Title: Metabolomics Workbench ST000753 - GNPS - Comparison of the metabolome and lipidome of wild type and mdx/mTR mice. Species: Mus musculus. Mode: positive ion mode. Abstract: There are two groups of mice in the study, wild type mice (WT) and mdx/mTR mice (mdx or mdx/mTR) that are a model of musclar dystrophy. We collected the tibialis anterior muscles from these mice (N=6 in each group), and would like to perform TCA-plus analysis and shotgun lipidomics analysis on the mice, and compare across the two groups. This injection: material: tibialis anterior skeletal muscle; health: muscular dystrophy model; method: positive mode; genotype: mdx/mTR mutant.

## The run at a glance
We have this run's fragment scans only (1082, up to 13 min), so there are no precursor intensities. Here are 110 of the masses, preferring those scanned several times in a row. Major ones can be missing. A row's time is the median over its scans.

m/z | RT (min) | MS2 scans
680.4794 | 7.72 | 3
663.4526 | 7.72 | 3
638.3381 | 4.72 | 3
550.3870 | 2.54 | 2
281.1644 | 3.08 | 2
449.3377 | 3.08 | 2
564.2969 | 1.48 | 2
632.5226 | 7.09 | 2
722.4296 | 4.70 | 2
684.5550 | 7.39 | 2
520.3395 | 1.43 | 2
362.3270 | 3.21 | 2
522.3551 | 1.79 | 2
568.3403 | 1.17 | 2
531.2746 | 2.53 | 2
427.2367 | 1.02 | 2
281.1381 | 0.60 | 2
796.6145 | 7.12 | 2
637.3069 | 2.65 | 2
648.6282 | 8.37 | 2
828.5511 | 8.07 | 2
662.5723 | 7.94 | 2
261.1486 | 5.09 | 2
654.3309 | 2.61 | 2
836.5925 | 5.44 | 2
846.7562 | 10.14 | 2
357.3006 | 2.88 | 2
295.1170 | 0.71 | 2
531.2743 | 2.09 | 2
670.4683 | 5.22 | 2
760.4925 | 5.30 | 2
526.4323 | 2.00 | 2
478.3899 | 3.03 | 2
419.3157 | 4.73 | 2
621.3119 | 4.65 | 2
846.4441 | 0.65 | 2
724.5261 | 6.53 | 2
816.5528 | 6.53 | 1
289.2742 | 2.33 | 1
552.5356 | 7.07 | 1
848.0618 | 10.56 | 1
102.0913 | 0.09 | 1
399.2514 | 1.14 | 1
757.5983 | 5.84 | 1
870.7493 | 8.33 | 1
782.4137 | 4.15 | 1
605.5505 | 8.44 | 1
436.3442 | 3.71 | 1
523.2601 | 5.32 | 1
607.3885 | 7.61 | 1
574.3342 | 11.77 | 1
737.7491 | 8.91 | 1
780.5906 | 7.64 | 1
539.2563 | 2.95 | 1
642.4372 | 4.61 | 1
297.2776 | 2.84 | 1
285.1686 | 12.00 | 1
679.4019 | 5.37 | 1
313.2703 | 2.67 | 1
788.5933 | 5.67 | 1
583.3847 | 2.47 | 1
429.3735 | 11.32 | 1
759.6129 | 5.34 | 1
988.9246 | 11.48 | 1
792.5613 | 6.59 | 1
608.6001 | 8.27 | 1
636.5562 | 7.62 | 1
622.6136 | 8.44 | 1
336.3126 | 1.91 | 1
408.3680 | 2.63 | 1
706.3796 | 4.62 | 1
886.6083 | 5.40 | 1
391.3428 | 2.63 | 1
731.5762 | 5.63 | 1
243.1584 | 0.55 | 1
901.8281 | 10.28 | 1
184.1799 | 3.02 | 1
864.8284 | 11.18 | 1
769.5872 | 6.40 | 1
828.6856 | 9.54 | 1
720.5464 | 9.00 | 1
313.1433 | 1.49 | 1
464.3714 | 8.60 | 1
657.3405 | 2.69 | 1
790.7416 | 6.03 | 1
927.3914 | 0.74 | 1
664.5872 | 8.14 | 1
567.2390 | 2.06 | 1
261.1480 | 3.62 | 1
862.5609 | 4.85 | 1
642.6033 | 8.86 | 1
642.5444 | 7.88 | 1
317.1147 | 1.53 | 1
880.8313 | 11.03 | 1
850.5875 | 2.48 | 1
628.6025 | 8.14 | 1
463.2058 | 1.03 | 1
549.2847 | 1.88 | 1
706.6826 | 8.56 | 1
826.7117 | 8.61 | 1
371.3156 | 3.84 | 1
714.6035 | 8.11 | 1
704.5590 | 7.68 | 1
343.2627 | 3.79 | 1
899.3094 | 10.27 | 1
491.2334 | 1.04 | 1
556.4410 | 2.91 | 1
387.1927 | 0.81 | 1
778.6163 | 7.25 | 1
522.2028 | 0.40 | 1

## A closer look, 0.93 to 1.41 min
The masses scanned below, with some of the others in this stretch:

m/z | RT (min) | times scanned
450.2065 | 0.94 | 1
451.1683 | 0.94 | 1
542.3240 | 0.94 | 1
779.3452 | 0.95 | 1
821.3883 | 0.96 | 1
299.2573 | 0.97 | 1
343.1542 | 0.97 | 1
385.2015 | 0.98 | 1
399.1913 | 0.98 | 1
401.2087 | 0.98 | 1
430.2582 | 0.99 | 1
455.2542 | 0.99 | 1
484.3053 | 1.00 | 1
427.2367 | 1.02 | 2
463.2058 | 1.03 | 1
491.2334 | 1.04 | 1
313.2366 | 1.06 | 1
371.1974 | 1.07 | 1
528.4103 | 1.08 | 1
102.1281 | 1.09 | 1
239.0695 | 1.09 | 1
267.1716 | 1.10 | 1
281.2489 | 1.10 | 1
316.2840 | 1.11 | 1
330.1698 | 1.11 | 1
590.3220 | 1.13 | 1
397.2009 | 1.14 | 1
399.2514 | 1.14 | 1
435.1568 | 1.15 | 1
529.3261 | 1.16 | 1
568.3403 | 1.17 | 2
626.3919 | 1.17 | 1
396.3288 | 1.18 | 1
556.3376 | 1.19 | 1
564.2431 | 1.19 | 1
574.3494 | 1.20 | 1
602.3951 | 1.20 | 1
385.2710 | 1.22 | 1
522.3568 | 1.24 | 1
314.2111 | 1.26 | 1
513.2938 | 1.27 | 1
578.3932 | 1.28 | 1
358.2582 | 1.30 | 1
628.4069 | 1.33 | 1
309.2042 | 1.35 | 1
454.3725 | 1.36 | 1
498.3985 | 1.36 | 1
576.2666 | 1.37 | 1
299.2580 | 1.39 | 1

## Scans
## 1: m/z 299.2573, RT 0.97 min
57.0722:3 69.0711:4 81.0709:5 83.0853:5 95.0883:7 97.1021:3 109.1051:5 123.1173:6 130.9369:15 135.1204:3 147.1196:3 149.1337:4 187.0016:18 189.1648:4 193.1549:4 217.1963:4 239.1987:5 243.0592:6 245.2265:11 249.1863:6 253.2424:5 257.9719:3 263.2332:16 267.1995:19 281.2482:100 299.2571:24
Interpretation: Precursor loses 3 H2O to 245.2265. Tentative formulas, best first: C18H35O3+ 0.92. Under C18H35O3+: assigned ions: 281.2482 C18H33O2+, 245.2265 C18H29+, 123.1173 C9H15+, 83.0853 C6H11+, 81.0709 C6H9+.

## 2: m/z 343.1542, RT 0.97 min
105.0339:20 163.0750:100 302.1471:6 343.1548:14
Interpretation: Tentatively Di(propylene glycol) dibenzoate, CC(COCC(C)OC(=O)c1ccccc1)OC(=O)c1ccccc1 (C20H22O5, [M+H]+).
Assigned peaks:
343.1548: C20H23O5+ (precursor)
163.0750: C10H11O2+
105.0339: C7H5O+
Possible structures for C20H22O5 [M+H]+ (probability):
Di(propylene glycol) dibenzoate, CC(COCC(C)OC(=O)c1ccccc1)OC(=O)c1ccccc1 (69%)
2-(2-benzoyloxypropoxy)propyl benzoate, CC(COC(=O)c1ccccc1)OCC(C)OC(=O)c1ccccc1 (9%)
3-(3-benzoyloxypropoxy)propyl benzoate, O=C(OCCCOCCCOC(=O)c1ccccc1)c1ccccc1 (8%)
2-(1-benzoyloxypropan-2-yloxy)propyl benzoate, CC(COC(=O)c1ccccc1)OC(C)COC(=O)c1ccccc1 (8%)
none of these (6%)

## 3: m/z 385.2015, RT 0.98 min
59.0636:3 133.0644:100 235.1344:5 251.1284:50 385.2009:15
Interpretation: Likely formula C23H28O5 ([M+H]+, ion C23H29O5+).
Assigned peaks:
385.2009: C23H29O5+ (precursor)
251.1284: C14H19O4+
235.1344: C14H19O3+
133.0644: C9H9O+

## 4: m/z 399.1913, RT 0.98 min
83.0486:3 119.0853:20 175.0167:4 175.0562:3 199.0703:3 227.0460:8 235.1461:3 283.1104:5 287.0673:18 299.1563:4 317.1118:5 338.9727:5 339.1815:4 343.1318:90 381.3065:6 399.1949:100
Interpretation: By mass alone: 119.0853 C9H11+. Tentative formulas, best first: C20H32O6P+ 0.08.

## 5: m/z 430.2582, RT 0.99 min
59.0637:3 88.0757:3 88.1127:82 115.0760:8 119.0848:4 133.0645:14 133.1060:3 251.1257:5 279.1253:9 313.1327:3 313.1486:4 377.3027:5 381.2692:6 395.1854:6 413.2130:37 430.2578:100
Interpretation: By mass alone: 115.0760 C6H11O2+, 88.1127 C5H14N+.

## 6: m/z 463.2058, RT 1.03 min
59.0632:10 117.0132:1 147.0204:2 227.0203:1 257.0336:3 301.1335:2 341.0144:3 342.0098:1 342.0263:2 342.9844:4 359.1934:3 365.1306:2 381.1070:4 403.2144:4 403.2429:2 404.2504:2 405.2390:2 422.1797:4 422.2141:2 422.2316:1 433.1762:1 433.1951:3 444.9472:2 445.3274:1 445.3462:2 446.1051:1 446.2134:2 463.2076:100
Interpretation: Precursor loses CH2O to 433.1951.

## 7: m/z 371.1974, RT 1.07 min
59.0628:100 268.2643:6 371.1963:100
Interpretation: Composition C21H27N2O4+; not identified further. This ion alone may not settle the call.

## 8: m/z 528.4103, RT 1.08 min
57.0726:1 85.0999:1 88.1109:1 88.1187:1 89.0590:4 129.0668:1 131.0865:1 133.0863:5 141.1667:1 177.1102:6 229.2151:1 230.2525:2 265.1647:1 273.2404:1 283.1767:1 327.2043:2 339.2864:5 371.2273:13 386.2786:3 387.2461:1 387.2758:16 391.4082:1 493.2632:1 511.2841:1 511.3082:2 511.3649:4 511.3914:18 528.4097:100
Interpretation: Best ion formula, uncertain: C26H58NO9+. A better scan would help confirm this.

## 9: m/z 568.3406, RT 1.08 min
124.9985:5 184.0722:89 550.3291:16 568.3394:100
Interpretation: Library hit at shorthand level: LPC 22:6 | C30H50NO7P | [M+H]+.
Assigned peaks:
568.3394: C30H51NO7P+ (precursor)
550.3291: C30H49NO6P+

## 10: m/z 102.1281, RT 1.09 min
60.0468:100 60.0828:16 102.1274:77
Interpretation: Best ion formula, uncertain: C6H16N+.

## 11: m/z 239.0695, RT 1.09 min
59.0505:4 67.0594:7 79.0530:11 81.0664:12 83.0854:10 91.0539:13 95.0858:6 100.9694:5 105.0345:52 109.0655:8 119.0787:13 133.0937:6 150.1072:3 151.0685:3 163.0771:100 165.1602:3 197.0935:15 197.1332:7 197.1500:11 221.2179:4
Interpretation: Best ion formula, uncertain: C15H11O3+. This spectrum alone may not be enough to confirm it.

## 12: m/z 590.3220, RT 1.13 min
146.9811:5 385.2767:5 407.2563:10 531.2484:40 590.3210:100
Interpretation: Elutes with scan 9, and the two masses fit one molecule, C30H50NO7P, as [M+H]+ there and [M+Na]+ here. A weak lead: LPC 22:6, C30H50NO7P, [M+Na]+.
Assigned peaks:
590.3210: C30H50NNaO7P+ (precursor)
531.2484: C27H41NaO7P+
385.2767: C28H35N+•
146.9811: C2H5NaO4P+

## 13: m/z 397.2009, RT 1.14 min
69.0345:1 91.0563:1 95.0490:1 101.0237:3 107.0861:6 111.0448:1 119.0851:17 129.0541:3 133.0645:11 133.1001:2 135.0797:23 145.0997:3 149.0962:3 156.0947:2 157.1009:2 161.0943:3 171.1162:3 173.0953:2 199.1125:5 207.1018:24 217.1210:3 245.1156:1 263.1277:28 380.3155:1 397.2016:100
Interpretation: Best ion formula, uncertain: C24H29O5+.
Assigned peaks:
397.2016: C24H29O5+ (precursor)
263.1277: C15H19O4+
207.1018: C12H15O3+
199.1125: C14H15O+
173.0953: C12H13O+
171.1162: C13H15+
157.1009: C12H13+
149.0962: C10H13O+
135.0797: C9H11O+
133.0645: C9H9O+
129.0541: C6H9O3+
119.0851: C9H11+
111.0448: C6H7O2+
107.0861: C8H11+
101.0237: C4H5O3+
95.0490: C6H7O+
Possible structures for C24H30O6 [M+H-H2O]+ (probability):
Dimethyldibenzylidene sorbitol, Cc1ccc(C2OC3COC(c4ccc(C)c(C)c4)OC3C(C(O)CO)O2)cc1C (10%)
Cc1cc(C)cc(C2OC3COC(c4cc(C)cc(C)c4)OC3C(C(O)CO)O2)c1 (3%)
none of these (87%)

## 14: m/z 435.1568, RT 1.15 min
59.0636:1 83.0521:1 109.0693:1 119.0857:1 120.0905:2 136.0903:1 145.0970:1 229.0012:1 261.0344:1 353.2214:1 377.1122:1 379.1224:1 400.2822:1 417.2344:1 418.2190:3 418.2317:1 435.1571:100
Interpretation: By mass alone: 145.0970 C6H13N2O2+, 119.0857 C9H11+.

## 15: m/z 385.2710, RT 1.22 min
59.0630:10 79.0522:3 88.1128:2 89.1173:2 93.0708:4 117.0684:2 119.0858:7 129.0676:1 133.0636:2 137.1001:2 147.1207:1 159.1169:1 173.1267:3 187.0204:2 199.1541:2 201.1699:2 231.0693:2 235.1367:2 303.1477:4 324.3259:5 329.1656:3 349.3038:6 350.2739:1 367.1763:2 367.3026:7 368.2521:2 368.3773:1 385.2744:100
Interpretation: By mass alone: 159.1169 C12H15+, 119.0858 C9H11+, 93.0708 C7H9+, 88.1128 C5H14N+.

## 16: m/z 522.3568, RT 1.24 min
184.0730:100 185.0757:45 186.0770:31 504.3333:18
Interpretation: Composition C26H53NO7P+; not identified further. Class: Glycerophospholipids.
Assigned peaks:
184.0730: C5H15NO4P+

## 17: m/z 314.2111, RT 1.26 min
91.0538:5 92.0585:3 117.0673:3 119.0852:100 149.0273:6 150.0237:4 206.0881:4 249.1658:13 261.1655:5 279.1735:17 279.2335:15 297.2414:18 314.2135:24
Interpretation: Precursor loses H2O + NH3 to 279.1735. Tentative formulas, best first: C20H28NO2+ 0.73. The first would be C20H27NO2 as [M+H]+. Under C20H28NO2+: peaks explained: 279.1735 C20H23O+, 261.1655 C20H21+, 119.0852 C9H11+, 91.0538 C7H7+.

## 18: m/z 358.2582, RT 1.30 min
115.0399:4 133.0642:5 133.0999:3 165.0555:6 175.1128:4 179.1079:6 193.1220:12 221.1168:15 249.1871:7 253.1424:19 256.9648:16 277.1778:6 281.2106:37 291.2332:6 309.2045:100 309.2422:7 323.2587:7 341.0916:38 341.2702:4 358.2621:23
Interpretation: Best ion formula, uncertain: C19H36NO5+.
Assigned peaks:
358.2621: C19H36NO5+ (precursor)
309.2045: C18H29O4+
281.2106: C17H29O3+
193.1220: C12H17O2+
165.0555: C9H9O3+
133.0642: C9H9O+
115.0399: C5H7O3+

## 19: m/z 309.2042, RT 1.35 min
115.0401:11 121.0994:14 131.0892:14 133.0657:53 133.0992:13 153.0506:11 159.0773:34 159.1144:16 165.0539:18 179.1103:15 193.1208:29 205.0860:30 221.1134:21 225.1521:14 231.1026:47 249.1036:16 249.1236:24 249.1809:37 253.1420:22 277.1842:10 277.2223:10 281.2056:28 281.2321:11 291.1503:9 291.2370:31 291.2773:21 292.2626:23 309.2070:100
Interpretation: Precursor loses C4H8 to 253.1420.

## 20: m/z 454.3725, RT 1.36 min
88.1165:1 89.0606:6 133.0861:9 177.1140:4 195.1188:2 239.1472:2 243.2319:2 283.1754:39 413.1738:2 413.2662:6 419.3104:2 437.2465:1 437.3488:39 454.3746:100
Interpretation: Tentatively CCCCCCCCCCCOCCOCCOCCOCCOCCOCCO or a related isomer (C23H48O7, [M+NH4]+).
Assigned peaks:
454.3746: C23H52NO7+ (precursor)
437.3488: C23H49O7+
283.1754: C12H27O7+
243.2319: C15H31O2+
133.0861: C6H13O3+
89.0606: C4H9O2+
Possible structures for C23H48O7 [M+NH4]+ (probability):
CCCCCCCCCCCOCCOCCOCCOCCOCCOCCO (39%)
CCCCCCCCCC(C)OCCOCCOCCOCCOCCOCCO (in silico) (3%)
none of these (58%)

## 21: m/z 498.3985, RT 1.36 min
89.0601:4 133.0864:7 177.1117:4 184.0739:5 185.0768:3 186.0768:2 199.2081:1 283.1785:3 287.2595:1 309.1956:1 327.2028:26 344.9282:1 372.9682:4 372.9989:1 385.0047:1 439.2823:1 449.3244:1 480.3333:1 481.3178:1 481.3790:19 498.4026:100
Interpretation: By mass alone: 133.0864 C6H13O3+, 89.0601 C4H9O2+. Commonly read as 133.0864 (polyethylene glycol unit), 89.0601 (polyethylene glycol unit), though other structures fit.

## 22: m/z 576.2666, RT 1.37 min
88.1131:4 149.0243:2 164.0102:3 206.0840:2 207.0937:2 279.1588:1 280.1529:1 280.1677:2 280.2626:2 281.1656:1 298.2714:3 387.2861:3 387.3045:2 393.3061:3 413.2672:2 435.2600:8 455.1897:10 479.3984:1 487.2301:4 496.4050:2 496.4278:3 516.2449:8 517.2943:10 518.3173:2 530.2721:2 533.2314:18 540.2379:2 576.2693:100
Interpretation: Precursor loses C2H4O2 to 516.2449. By mass alone: 88.1131 C5H14N+.

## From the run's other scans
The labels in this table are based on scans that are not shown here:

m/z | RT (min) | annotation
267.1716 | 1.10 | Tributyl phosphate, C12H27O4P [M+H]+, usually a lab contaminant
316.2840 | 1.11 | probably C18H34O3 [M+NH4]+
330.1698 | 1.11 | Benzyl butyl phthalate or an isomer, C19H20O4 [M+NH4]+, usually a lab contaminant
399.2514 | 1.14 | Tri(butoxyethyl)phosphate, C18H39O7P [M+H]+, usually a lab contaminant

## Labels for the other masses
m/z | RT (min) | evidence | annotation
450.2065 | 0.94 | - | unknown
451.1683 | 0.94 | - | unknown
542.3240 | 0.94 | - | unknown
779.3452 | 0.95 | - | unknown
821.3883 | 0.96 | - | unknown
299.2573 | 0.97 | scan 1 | unknown
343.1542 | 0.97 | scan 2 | tentatively Di(propylene glycol) dibenzoate, C20H22O5 [M+H]+, usually a lab contaminant
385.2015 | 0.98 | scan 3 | probably C23H28O5 [M+H]+
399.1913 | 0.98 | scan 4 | unknown
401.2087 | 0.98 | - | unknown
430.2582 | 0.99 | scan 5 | unknown
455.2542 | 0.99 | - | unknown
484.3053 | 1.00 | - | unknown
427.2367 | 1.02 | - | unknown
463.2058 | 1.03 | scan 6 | unknown
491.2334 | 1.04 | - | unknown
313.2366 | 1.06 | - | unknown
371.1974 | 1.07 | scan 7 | probably C21H27N2O4+
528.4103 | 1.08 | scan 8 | tentatively C26H58NO9+
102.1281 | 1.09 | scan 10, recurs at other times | tentatively C6H16N+ (perhaps background, or a peak's tail)
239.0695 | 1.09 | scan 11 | tentatively C15H11O3+
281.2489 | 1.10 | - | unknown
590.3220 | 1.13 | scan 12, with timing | probably [M+Na]+ of the molecule that gives 568.3403 (putatively LPC 22:6)
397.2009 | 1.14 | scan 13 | tentatively C24H29O5+
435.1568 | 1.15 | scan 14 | unknown
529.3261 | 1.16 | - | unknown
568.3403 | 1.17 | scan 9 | putatively LPC 22:6, C30H50NO7P [M+H]+
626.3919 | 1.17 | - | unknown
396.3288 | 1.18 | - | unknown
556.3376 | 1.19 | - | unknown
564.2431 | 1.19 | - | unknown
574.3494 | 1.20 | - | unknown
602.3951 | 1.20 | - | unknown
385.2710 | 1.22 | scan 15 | unknown
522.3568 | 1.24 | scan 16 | C26H53NO7P+
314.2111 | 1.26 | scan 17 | unknown
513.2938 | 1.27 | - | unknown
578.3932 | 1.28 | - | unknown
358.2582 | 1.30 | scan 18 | tentatively C19H36NO5+
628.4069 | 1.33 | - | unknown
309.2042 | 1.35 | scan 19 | unknown
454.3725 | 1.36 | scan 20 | tentatively CCCCCCCCCCCOCCOCCOCCOCCOCCOCCO or an isomer, C23H48O7 [M+NH4]+, usually a lab contaminant
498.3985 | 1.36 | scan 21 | unknown
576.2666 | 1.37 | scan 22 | unknown
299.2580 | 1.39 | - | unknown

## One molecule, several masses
- At 1.17 min, 2 masses probably come from one molecule, putatively LPC 22:6 (C30H50NO7P): 568.3403 [M+H]+ and 590.3220 [M+Na]+.